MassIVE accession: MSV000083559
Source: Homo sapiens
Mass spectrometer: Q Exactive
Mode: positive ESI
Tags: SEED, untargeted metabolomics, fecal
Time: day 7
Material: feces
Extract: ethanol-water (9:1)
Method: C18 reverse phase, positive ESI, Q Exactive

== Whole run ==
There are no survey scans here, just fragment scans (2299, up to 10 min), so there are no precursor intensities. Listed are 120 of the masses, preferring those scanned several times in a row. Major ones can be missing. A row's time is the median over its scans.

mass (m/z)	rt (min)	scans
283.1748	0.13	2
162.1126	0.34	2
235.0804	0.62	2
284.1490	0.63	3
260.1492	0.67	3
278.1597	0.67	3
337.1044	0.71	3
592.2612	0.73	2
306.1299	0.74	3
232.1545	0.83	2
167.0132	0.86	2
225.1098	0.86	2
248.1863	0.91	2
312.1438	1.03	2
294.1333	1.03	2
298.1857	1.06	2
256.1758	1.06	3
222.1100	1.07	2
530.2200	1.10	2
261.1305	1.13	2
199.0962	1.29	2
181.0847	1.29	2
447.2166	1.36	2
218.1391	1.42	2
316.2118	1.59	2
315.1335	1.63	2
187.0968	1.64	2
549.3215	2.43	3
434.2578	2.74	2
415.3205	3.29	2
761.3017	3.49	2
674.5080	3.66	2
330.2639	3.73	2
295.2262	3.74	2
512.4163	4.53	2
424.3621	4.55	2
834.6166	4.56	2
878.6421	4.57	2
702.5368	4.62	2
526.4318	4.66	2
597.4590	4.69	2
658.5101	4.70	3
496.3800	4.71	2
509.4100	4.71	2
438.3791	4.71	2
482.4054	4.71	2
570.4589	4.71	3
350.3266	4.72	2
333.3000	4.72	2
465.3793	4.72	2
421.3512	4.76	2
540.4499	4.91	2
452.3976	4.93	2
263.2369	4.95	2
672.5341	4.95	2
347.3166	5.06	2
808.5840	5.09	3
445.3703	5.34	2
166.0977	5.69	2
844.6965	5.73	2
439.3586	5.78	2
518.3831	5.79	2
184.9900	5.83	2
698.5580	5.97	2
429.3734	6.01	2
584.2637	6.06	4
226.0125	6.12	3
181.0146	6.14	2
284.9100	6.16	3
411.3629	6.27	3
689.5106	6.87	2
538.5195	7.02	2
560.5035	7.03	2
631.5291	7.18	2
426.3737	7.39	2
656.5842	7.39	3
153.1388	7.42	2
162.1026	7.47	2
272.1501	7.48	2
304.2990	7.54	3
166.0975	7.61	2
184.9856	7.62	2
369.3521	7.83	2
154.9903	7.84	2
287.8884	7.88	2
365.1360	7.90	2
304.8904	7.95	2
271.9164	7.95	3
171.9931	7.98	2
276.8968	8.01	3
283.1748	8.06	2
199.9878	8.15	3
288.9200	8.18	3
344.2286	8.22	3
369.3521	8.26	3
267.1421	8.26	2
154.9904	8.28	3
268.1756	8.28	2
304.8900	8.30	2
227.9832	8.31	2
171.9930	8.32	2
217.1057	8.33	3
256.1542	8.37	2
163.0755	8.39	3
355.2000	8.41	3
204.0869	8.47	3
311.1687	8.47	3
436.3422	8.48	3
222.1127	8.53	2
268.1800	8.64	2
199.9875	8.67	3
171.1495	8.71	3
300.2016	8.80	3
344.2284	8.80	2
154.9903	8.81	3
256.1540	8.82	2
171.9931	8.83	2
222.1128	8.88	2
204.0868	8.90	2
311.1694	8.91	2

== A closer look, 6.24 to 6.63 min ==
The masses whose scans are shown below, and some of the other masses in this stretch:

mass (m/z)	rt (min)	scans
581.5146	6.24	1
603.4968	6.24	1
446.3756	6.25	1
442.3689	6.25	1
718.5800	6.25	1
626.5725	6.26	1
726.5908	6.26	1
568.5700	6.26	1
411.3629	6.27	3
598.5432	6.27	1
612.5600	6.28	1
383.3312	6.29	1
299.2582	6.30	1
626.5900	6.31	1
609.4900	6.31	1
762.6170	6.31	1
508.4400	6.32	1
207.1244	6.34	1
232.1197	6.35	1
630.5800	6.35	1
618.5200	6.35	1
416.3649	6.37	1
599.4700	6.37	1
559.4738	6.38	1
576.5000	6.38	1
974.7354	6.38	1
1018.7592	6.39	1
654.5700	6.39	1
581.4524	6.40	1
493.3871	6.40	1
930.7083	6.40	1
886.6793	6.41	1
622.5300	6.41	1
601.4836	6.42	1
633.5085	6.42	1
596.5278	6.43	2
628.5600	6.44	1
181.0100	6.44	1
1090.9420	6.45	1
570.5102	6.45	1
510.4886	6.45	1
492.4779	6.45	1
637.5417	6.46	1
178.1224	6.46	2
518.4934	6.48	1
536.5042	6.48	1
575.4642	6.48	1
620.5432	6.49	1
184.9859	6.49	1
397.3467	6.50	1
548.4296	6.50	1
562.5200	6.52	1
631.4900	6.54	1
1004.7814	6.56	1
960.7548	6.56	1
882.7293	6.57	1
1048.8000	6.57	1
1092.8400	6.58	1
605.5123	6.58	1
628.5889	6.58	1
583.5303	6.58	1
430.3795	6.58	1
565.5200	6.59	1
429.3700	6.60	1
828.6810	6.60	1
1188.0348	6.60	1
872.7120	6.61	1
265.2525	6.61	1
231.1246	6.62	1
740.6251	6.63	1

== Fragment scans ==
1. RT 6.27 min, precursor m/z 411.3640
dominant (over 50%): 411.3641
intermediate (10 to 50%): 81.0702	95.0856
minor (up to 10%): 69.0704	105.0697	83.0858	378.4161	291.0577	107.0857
C29H47O+; most likely C29H46O as [M+H]+. No structure assigned.
Peak assignments:
- 69.0704 C5H9+
- 81.0702 C6H9+
- 83.0858 C6H11+
- 95.0856 C7H11+
- 105.0697 C8H9+
- 107.0857 C8H11+
- 411.3641 C29H47O+ (precursor)

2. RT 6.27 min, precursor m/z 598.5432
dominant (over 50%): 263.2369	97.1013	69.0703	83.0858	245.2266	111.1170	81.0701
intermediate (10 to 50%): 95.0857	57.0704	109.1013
C36H72NO5+; most likely C36H68O5 as [M+NH4]+. No structure assigned. Class: Fatty Acyls.
Peak assignments:
- 57.0704 C4H9+
- 69.0703 C5H9+
- 81.0701 C6H9+
- 83.0858 C6H11+
- 95.0857 C7H11+
- 97.1013 C7H13+
- 109.1013 C8H13+
- 111.1170 C8H15+
- 245.2266 C18H29+
- 263.2369 C18H31O+

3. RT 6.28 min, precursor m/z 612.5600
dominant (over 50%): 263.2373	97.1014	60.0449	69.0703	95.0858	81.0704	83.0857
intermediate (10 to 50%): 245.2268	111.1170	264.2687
The ion is C37H74NO5+.
Peak assignments:
- 69.0703 C5H9+
- 81.0704 C6H9+
- 83.0857 C6H11+
- 95.0858 C7H11+
- 97.1014 C7H13+
- 111.1170 C8H15+
- 245.2268 C18H29+
- 263.2373 C18H31O+
- 264.2687 C18H34N+

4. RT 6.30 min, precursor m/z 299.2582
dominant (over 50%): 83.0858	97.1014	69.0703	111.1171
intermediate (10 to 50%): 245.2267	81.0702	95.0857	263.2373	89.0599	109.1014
The ion is C18H35O3+.
Peak assignments:
- 69.0703 C5H9+
- 81.0702 C6H9+
- 83.0858 C6H11+
- 95.0857 C7H11+
- 97.1014 C7H13+
- 109.1014 C8H13+
- 111.1171 C8H15+
- 245.2267 C18H29+ loss of 3 H2O
- 263.2373 C18H31O+ loss of 2 H2O

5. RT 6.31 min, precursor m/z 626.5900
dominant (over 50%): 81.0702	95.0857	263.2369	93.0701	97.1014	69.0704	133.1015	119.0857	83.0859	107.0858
Candidate ion formulas, none certain: C42H76NO2+ 0.58. Under C42H76NO2+: fragments: 263.2369 C18H31O+, 133.1015 C10H13+, 119.0857 C9H11+, 107.0858 C8H11+, 97.1014 C7H13+, 95.0857 C7H11+, 93.0701 C7H9+, 83.0859 C6H11+, 81.0702 C6H9+, 69.0704 C5H9+. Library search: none.

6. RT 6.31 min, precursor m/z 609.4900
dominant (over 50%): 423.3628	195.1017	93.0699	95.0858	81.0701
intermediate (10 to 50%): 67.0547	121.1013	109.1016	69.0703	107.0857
Low-mass fragments fit 121.1013 C9H13+, 109.1016 C8H13+, 107.0857 C8H11+, 95.0858 C7H11+, 93.0699 C7H9+, 81.0701 C6H9+, 69.0703 C5H9+, 67.0547 C5H7+. Candidate ion formulas, none certain: C40H65O4+ 0.36. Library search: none. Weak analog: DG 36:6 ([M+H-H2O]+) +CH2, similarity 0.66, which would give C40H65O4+.

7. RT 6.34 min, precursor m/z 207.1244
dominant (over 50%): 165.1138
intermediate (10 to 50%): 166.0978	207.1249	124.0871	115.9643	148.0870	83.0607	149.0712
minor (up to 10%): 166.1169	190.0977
The ion is C10H15N4O+.
Peak assignments:
- 83.0607 C4H7N2+
- 124.0871 C6H10N3+ loss of C4H5NO
- 148.0870 C8H10N3+ loss of C2H5NO
- 149.0712 C8H9N2O+ loss of C2H6N2
- 165.1138 C8H13N4+ loss of C2H2O
- 166.0978 C8H12N3O+ loss of C2H3N
- 190.0977 C10H12N3O+ loss of NH3
- 207.1249 C10H15N4O+ (precursor)

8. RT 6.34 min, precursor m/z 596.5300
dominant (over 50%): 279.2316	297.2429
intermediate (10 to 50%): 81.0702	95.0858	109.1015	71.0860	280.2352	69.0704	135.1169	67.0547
C36H70NO5+; most likely C36H66O5 as [M+NH4]+. No structure assigned.
Peak assignments:
- 67.0547 C5H7+
- 69.0704 C5H9+
- 71.0860 C5H11+
- 81.0702 C6H9+
- 95.0858 C7H11+
- 109.1015 C8H13+
- 135.1169 C10H15+
- 279.2316 C18H31O2+
- 297.2429 C18H33O3+

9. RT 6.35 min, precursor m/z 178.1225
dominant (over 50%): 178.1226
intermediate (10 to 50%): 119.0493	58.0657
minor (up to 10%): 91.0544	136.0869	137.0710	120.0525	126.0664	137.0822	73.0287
The ion is C11H16NO+.
Ranked candidates for C11H16NO [M]+:
- (2-formylphenyl)methyl-trimethylazanium, C[N+](C)(C)Cc1ccccc1C=O 0.08
- (3-formylphenyl)methyl-trimethylazanium, C[N+](C)(C)Cc1cccc(C=O)c1 0.05
- not listed 0.87
Peak assignments:
- 58.0657 C3H8N+
- 91.0544 C7H7+ loss of C4H9NO
- 119.0493 C8H7O+ loss of C3H9N
- 178.1226 C11H16NO+ (precursor)

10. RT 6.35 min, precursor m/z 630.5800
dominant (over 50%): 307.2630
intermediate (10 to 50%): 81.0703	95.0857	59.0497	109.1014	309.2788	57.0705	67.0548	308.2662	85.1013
Low-mass fragments fit 109.1014 C8H13+, 95.0857 C7H11+, 85.1013 C6H13+, 81.0703 C6H9+, 67.0548 C5H7+, 59.0497 C3H7O+, 57.0705 C4H9+. Candidate ion formulas, none certain: C41H76NO3+ 0.38. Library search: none.

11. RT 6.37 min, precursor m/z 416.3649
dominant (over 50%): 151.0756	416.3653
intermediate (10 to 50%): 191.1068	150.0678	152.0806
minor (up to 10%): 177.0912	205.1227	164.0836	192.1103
Candidate ion formulas, none certain: C24H51NO2P+ 0.11. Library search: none.

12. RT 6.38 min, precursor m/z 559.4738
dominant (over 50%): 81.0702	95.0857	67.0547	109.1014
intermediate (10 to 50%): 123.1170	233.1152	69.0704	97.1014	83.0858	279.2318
Ion formula probably C36H63O4+.
Peak assignments:
- 67.0547 C5H7+
- 69.0704 C5H9+
- 81.0702 C6H9+
- 83.0858 C6H11+
- 95.0857 C7H11+
- 97.1014 C7H13+
- 109.1014 C8H13+
- 123.1170 C9H15+
- 279.2318 C18H31O2+

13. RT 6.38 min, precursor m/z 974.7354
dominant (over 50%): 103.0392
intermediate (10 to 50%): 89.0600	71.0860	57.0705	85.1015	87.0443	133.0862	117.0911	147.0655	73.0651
Low-mass fragments fit 103.0392 C4H7O3+, 89.0600 C4H9O2+, 87.0443 C4H7O2+, 85.1015 C6H13+, 73.0651 C4H9O+, 71.0860 C5H11+, 57.0705 C4H9+. No confident formula. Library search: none.

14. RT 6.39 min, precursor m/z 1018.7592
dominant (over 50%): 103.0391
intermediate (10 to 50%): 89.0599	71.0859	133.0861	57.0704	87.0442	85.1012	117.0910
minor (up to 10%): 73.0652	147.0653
Low-mass fragments fit 103.0391 C4H7O3+, 89.0599 C4H9O2+, 87.0442 C4H7O2+, 85.1012 C6H13+, 73.0652 C4H9O+, 71.0859 C5H11+, 57.0704 C4H9+. No confident formula. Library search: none.

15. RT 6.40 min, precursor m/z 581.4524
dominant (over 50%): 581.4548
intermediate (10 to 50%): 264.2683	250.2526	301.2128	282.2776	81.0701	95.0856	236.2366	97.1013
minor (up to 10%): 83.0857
C36H62NaO4+; most likely C36H62O4 as [M+Na]+. No structure assigned. This ion alone may not settle the call.
Peak assignments:
- 81.0701 C6H9+
- 83.0857 C6H11+
- 95.0856 C7H11+
- 97.1013 C7H13+
- 301.2128 C18H30NaO2+
- 581.4548 C36H62NaO4+ (precursor)

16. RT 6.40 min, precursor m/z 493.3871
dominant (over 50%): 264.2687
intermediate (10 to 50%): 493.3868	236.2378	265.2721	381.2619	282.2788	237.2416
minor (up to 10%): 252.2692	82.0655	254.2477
Ion formula probably C28H54NaO5+. This scan alone may not settle the call. Much of the strong signal is not assigned to this ion.

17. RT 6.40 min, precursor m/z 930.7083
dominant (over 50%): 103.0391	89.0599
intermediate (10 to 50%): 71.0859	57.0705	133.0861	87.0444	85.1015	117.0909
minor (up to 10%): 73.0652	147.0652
Low-mass fragments fit 103.0391 C4H7O3+, 89.0599 C4H9O2+, 87.0444 C4H7O2+, 85.1015 C6H13+, 73.0652 C4H9O+, 71.0859 C5H11+, 57.0705 C4H9+. No confident formula. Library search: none.

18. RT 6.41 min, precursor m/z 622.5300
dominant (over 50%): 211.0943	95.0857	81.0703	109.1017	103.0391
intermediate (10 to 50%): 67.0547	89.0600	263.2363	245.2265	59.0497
Low-mass fragments fit 109.1017 C8H13+, 103.0391 C4H7O3+, 95.0857 C7H11+, 89.0600 C4H9O2+, 81.0703 C6H9+, 67.0547 C5H7+, 59.0497 C3H7O+. No confident formula. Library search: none.

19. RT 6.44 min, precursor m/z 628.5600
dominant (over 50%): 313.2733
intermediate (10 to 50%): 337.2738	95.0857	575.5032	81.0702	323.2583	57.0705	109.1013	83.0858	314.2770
A weak lead: Cer 39:2;O2, C39H75NO3, [M+Na]+. This ion alone may not settle the call.
Peak assignments:
- 57.0705 C4H9+
- 81.0702 C6H9+
- 83.0858 C6H11+
- 95.0857 C7H11+
- 109.1013 C8H13+
- 313.2733 C19H37O3+
- 323.2583 C20H35O3+
- 337.2738 C21H37O3+

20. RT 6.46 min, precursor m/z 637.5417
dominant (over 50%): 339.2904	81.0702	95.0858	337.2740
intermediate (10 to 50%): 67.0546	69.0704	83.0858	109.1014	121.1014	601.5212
Ion formula probably C39H73O6+.
Peak assignments:
- 67.0546 C5H7+
- 69.0704 C5H9+
- 81.0702 C6H9+
- 83.0858 C6H11+
- 95.0858 C7H11+
- 109.1014 C8H13+
- 121.1014 C9H13+
- 337.2740 C21H37O3+
- 339.2904 C21H39O3+
- 601.5212 C39H69O4+ loss of 2 H2O

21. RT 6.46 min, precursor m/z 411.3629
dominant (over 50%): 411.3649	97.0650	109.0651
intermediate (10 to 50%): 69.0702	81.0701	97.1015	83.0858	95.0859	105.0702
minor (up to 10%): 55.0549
[M+H]+ of C29H46O; best candidate, uncertain: Stigmasta-4,22-dien-3-one, CCC(C=CC(C)C1CCC2C3CCC4=CC(=O)CCC4(C)C3CCC12C)C(C)C. Class: Steroids and steroid derivatives.
Ranked candidates for C29H46O [M+H]+:
- Stigmasta-4,22-dien-3-one, CCC(C=CC(C)C1CCC2C3CCC4=CC(=O)CCC4(C)C3CCC12C)C(C)C 0.54
- not listed 0.46
Peak assignments:
- 55.0549 C4H7+
- 69.0702 C5H9+
- 81.0701 C6H9+
- 83.0858 C6H11+
- 95.0859 C7H11+
- 97.0650 C6H9O+
- 97.1015 C7H13+
- 105.0702 C8H9+
- 109.0651 C7H9O+
- 411.3649 C29H47O+ (precursor)

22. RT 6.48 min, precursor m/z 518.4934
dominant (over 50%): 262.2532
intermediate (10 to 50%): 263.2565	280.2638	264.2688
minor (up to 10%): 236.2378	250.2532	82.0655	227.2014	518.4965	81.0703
A weak lead: Cer 34:2;O2, C34H65NO3, [M+H-H2O]+.
Peak assignments:
- 82.0655 C5H8N+
- 227.2014 C14H27O2+
- 236.2378 C16H30N+
- 250.2532 C17H32N+
- 262.2532 C18H32N+
- 264.2688 C18H34N+
- 280.2638 C18H34NO+
- 518.4965 C34H64NO2+ (precursor)

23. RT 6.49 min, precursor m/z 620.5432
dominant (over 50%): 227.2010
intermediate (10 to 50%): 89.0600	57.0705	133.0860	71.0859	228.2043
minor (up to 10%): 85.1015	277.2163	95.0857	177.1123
Ion formula probably C35H74NO7+. This scan alone may not settle the call.
Ranked candidates for C35H70O7 [M+NH4]+:
- CCCCCCCCCCCCCOCCOCCOCCOCCOCCOC(=O)CCCCCCCCCCC 0.31
- not listed 0.69
Peak assignments:
- 57.0705 C4H9+
- 71.0859 C5H11+
- 85.1015 C6H13+
- 95.0857 C7H11+
- 227.2010 C14H27O2+
- 277.2163 C18H29O2+

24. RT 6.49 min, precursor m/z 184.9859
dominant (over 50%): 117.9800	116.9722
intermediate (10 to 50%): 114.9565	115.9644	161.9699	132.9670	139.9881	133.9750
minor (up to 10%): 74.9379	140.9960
Reads as inorganic or metal-containing ion.

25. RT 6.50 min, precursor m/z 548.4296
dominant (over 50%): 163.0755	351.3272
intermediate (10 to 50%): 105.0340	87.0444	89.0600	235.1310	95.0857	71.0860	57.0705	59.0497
The ion is C33H58NO5+.
Peak assignments:
- 57.0705 C4H9+
- 59.0497 C3H7O+
- 71.0860 C5H11+
- 87.0444 C4H7O2+
- 95.0857 C7H11+
- 105.0340 C7H5O+
- 163.0755 C10H11O2+
- 351.3272 C23H43O2+

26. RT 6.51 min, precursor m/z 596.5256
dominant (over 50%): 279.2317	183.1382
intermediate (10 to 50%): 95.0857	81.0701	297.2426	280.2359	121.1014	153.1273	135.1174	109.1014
C36H70NO5+; most likely C36H66O5 as [M+NH4]+. No structure assigned.
Peak assignments:
- 81.0701 C6H9+
- 95.0857 C7H11+
- 109.1014 C8H13+
- 121.1014 C9H13+
- 135.1174 C10H15+
- 153.1273 C10H17O+
- 183.1382 C11H19O2+
- 279.2317 C18H31O2+
- 297.2426 C18H33O3+

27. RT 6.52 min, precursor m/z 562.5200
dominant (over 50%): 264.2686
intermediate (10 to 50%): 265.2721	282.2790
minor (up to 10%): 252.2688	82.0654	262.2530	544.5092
The fragments point to ceramide: Cer 18:1;O2/18:2, C36H67NO3, [M+H]+. Double-bond positions are not determined.
Peak assignments:
- 82.0654 C5H8N+
- 252.2688 C17H34N+
- 262.2530 C18H32N+
- 264.2686 C18H34N+
- 282.2790 C18H36NO+

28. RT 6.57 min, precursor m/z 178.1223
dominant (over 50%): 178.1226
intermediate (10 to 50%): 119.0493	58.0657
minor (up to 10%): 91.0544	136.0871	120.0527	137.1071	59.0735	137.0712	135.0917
The ion is C11H16NO+.
Ranked candidates for C11H16NO [M]+:
- (2-formylphenyl)methyl-trimethylazanium, C[N+](C)(C)Cc1ccccc1C=O 0.08
- (3-formylphenyl)methyl-trimethylazanium, C[N+](C)(C)Cc1cccc(C=O)c1 0.05
- not listed 0.87
Peak assignments:
- 58.0657 C3H8N+
- 91.0544 C7H7+ loss of C4H9NO
- 119.0493 C8H7O+ loss of C3H9N
- 178.1226 C11H16NO+ (precursor)

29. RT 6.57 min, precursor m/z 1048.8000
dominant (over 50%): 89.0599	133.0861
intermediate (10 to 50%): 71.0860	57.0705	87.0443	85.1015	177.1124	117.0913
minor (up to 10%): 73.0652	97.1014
Low-mass fragments fit 97.1014 C7H13+, 89.0599 C4H9O2+, 87.0443 C4H7O2+, 85.1015 C6H13+, 73.0652 C4H9O+, 71.0860 C5H11+, 57.0705 C4H9+. No confident formula. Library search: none.

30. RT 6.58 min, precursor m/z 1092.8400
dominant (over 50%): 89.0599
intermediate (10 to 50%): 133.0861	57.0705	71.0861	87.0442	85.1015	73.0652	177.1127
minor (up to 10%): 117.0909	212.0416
Low-mass fragments fit 89.0599 C4H9O2+, 87.0442 C4H7O2+, 85.1015 C6H13+, 73.0652 C4H9O+, 71.0861 C5H11+, 57.0705 C4H9+. No confident formula. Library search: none.

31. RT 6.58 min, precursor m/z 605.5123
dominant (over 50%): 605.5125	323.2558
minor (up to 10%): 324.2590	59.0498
Ion formula probably C36H70NaO5+. Class: Fatty Acyls.
Ranked candidates for C36H70O5 [M+Na]+:
- 12-(12-hydroxyoctadecanoyloxy)octadecanoic acid, CCCCCCC(O)CCCCCCCCCCC(=O)OC(CCCCCC)CCCCCCCCCCC(=O)O 0.17
- 2-(12-hydroxyoctadecanoyloxy)octadecanoic acid, CCCCCCCCCCCCCCCCC(OC(=O)CCCCCCCCCCC(O)CCCCCC)C(=O)O 0.10
- 12-(7-hydroxyoctadecanoyloxy)octadecanoic acid, CCCCCCCCCCCC(O)CCCCCC(=O)OC(CCCCCC)CCCCCCCCCCC(=O)O 0.09
- 2-(18-hydroxyoctadecanoyloxy)octadecanoic acid, CCCCCCCCCCCCCCCCC(OC(=O)CCCCCCCCCCCCCCCCCO)C(=O)O 0.05
- 2-(2-hydroxyoctadecanoyloxy)octadecanoic acid, CCCCCCCCCCCCCCCCC(O)C(=O)OC(CCCCCCCCCCCCCCCC)C(=O)O 0.04
- not listed 0.55
Peak assignments:
- 323.2558 C18H36NaO3+
- 605.5125 C36H70NaO5+ (precursor)

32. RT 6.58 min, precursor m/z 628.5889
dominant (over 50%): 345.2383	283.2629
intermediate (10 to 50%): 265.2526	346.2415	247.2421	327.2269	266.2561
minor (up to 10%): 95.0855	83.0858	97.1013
C38H78NO5+; most likely C38H74O5 as [M+NH4]+. No structure assigned.

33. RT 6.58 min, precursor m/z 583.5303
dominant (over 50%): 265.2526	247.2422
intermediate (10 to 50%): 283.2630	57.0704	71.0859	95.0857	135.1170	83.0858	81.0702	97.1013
The ion is C36H71O5+. This ion alone may not settle the call.
Peak assignments:
- 57.0704 C4H9+
- 71.0859 C5H11+
- 81.0702 C6H9+
- 83.0858 C6H11+
- 95.0857 C7H11+
- 97.1013 C7H13+
- 135.1170 C10H15+
- 247.2422 C18H31+
- 265.2526 C18H33O+
- 283.2630 C18H35O2+

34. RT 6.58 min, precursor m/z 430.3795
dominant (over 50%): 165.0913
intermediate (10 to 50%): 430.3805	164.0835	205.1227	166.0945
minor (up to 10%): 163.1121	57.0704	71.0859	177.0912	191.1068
Low-mass fragments fit 71.0859 C5H11+, 57.0704 C4H9+. No confident formula. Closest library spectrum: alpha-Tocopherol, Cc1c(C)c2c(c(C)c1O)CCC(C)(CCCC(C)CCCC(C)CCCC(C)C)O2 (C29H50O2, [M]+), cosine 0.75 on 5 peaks; too weak to name it.

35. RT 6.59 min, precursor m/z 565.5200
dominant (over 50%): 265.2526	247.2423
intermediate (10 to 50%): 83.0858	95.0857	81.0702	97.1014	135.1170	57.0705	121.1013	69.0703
The ion is C36H69O4+. Class: Fatty Acyls.
Peak assignments:
- 57.0705 C4H9+
- 69.0703 C5H9+
- 81.0702 C6H9+
- 83.0858 C6H11+
- 95.0857 C7H11+
- 97.1014 C7H13+
- 121.1013 C9H13+
- 135.1170 C10H15+
- 247.2423 C18H31+
- 265.2526 C18H33O+

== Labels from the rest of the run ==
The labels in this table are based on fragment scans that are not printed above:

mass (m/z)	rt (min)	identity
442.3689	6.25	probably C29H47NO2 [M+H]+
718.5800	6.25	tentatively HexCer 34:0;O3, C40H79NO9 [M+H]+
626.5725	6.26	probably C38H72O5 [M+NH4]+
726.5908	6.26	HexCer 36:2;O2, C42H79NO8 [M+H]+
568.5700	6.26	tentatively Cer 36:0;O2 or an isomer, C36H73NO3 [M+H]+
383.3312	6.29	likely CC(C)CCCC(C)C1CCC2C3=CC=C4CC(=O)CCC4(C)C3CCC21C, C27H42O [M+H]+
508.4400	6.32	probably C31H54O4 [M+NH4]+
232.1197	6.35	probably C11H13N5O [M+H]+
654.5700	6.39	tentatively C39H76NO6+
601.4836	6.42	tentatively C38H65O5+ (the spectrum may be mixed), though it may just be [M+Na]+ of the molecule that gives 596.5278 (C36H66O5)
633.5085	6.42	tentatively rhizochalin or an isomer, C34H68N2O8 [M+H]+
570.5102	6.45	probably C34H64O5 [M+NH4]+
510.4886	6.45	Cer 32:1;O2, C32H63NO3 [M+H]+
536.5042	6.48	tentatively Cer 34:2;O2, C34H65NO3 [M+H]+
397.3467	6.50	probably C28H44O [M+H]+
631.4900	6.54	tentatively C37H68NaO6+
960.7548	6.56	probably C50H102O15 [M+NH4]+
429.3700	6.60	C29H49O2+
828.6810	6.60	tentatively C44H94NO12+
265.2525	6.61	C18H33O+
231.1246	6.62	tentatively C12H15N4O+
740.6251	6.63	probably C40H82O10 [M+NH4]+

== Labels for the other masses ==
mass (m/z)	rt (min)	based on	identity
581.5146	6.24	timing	probably [M+H]+ of the molecule that gives 598.5432 (C36H68O5)
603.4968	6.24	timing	probably [M+Na]+ of the molecule that gives 598.5432 (C36H68O5)
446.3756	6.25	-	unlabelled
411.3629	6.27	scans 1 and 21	tentatively Stigmasta-4,22-dien-3-one, C29H46O [M+H]+
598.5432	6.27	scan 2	probably C36H68O5 [M+NH4]+
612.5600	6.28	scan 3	C37H74NO5+
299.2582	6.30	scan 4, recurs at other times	C18H35O3+ (perhaps background, or a peak's tail)
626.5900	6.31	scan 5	unlabelled
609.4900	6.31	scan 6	unlabelled
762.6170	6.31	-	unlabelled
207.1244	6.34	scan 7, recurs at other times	C10H15N4O+ (perhaps background, or a peak's tail)
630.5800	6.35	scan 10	unlabelled
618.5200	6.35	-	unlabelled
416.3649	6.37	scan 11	unlabelled
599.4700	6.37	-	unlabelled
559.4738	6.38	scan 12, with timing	probably [M+H]+ of the molecule that gives 581.4524 (C36H62O4)
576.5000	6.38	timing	probably [M+NH4]+ of the molecule that gives 581.4524 (C36H62O4)
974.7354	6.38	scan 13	unlabelled
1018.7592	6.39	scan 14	unlabelled
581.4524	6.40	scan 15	probably C36H62O4 [M+Na]+
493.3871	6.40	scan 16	tentatively C28H54NaO5+ (the spectrum may be mixed)
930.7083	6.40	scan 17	unlabelled
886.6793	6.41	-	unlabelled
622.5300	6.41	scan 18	unlabelled
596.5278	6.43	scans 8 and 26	probably C36H66O5 [M+NH4]+
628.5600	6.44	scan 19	tentatively Cer 39:2;O2, C39H75NO3 [M+Na]+
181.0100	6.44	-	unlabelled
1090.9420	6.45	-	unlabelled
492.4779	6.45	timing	probably [M+H-H2O]+ of the molecule that gives 510.4886 (Cer 32:1;O2)
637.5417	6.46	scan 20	tentatively C39H73O6+
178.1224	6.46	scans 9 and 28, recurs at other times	C11H16NO+ (perhaps background, or a peak's tail)
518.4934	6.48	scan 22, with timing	probably [M+H-H2O]+ of the molecule that gives 536.5042 (tentatively Cer 34:2;O2)
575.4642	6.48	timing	probably [M+Na]+ of the molecule that gives 570.5102 (C34H64O5)
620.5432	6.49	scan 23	tentatively C35H74NO7+
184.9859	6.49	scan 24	probably an inorganic or metal-containing ion
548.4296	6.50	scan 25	C33H58NO5+
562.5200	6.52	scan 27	Cer 18:1;O2/18:2, C36H67NO3 [M+H]+
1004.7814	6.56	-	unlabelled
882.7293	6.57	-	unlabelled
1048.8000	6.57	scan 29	unlabelled
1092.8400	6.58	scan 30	unlabelled
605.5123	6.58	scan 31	tentatively C36H70NaO5+
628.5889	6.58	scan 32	probably C38H74O5 [M+NH4]+
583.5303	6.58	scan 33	probably C36H71O5+
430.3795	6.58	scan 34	unlabelled
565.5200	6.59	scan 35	C36H69O4+
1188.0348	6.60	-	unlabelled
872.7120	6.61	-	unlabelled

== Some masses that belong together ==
- At 6.27 min, 3 masses probably come from one molecule, C36H68O5: 598.5432 [M+NH4]+, 581.5146 [M+H]+ and 603.4968 [M+Na]+.
- At 6.40 min, 3 masses probably come from one molecule, C36H62O4: 581.4524 [M+Na]+, 559.4738 [M+H]+ and 576.5000 [M+NH4]+.
- At 6.45 min, 2 masses probably come from one molecule, C34H64O5: 570.5102 [M+NH4]+ and 575.4642 [M+Na]+.
- At 6.45 min, 2 masses probably come from one molecule, Cer 32:1;O2 (C32H63NO3): 510.4886 [M+H]+ and 492.4779 [M+H-H2O]+.
- At 6.48 min, 2 masses probably come from one molecule, tentatively Cer 34:2;O2 (C34H65NO3): 536.5042 [M+H]+ and 518.4934 [M+H-H2O]+.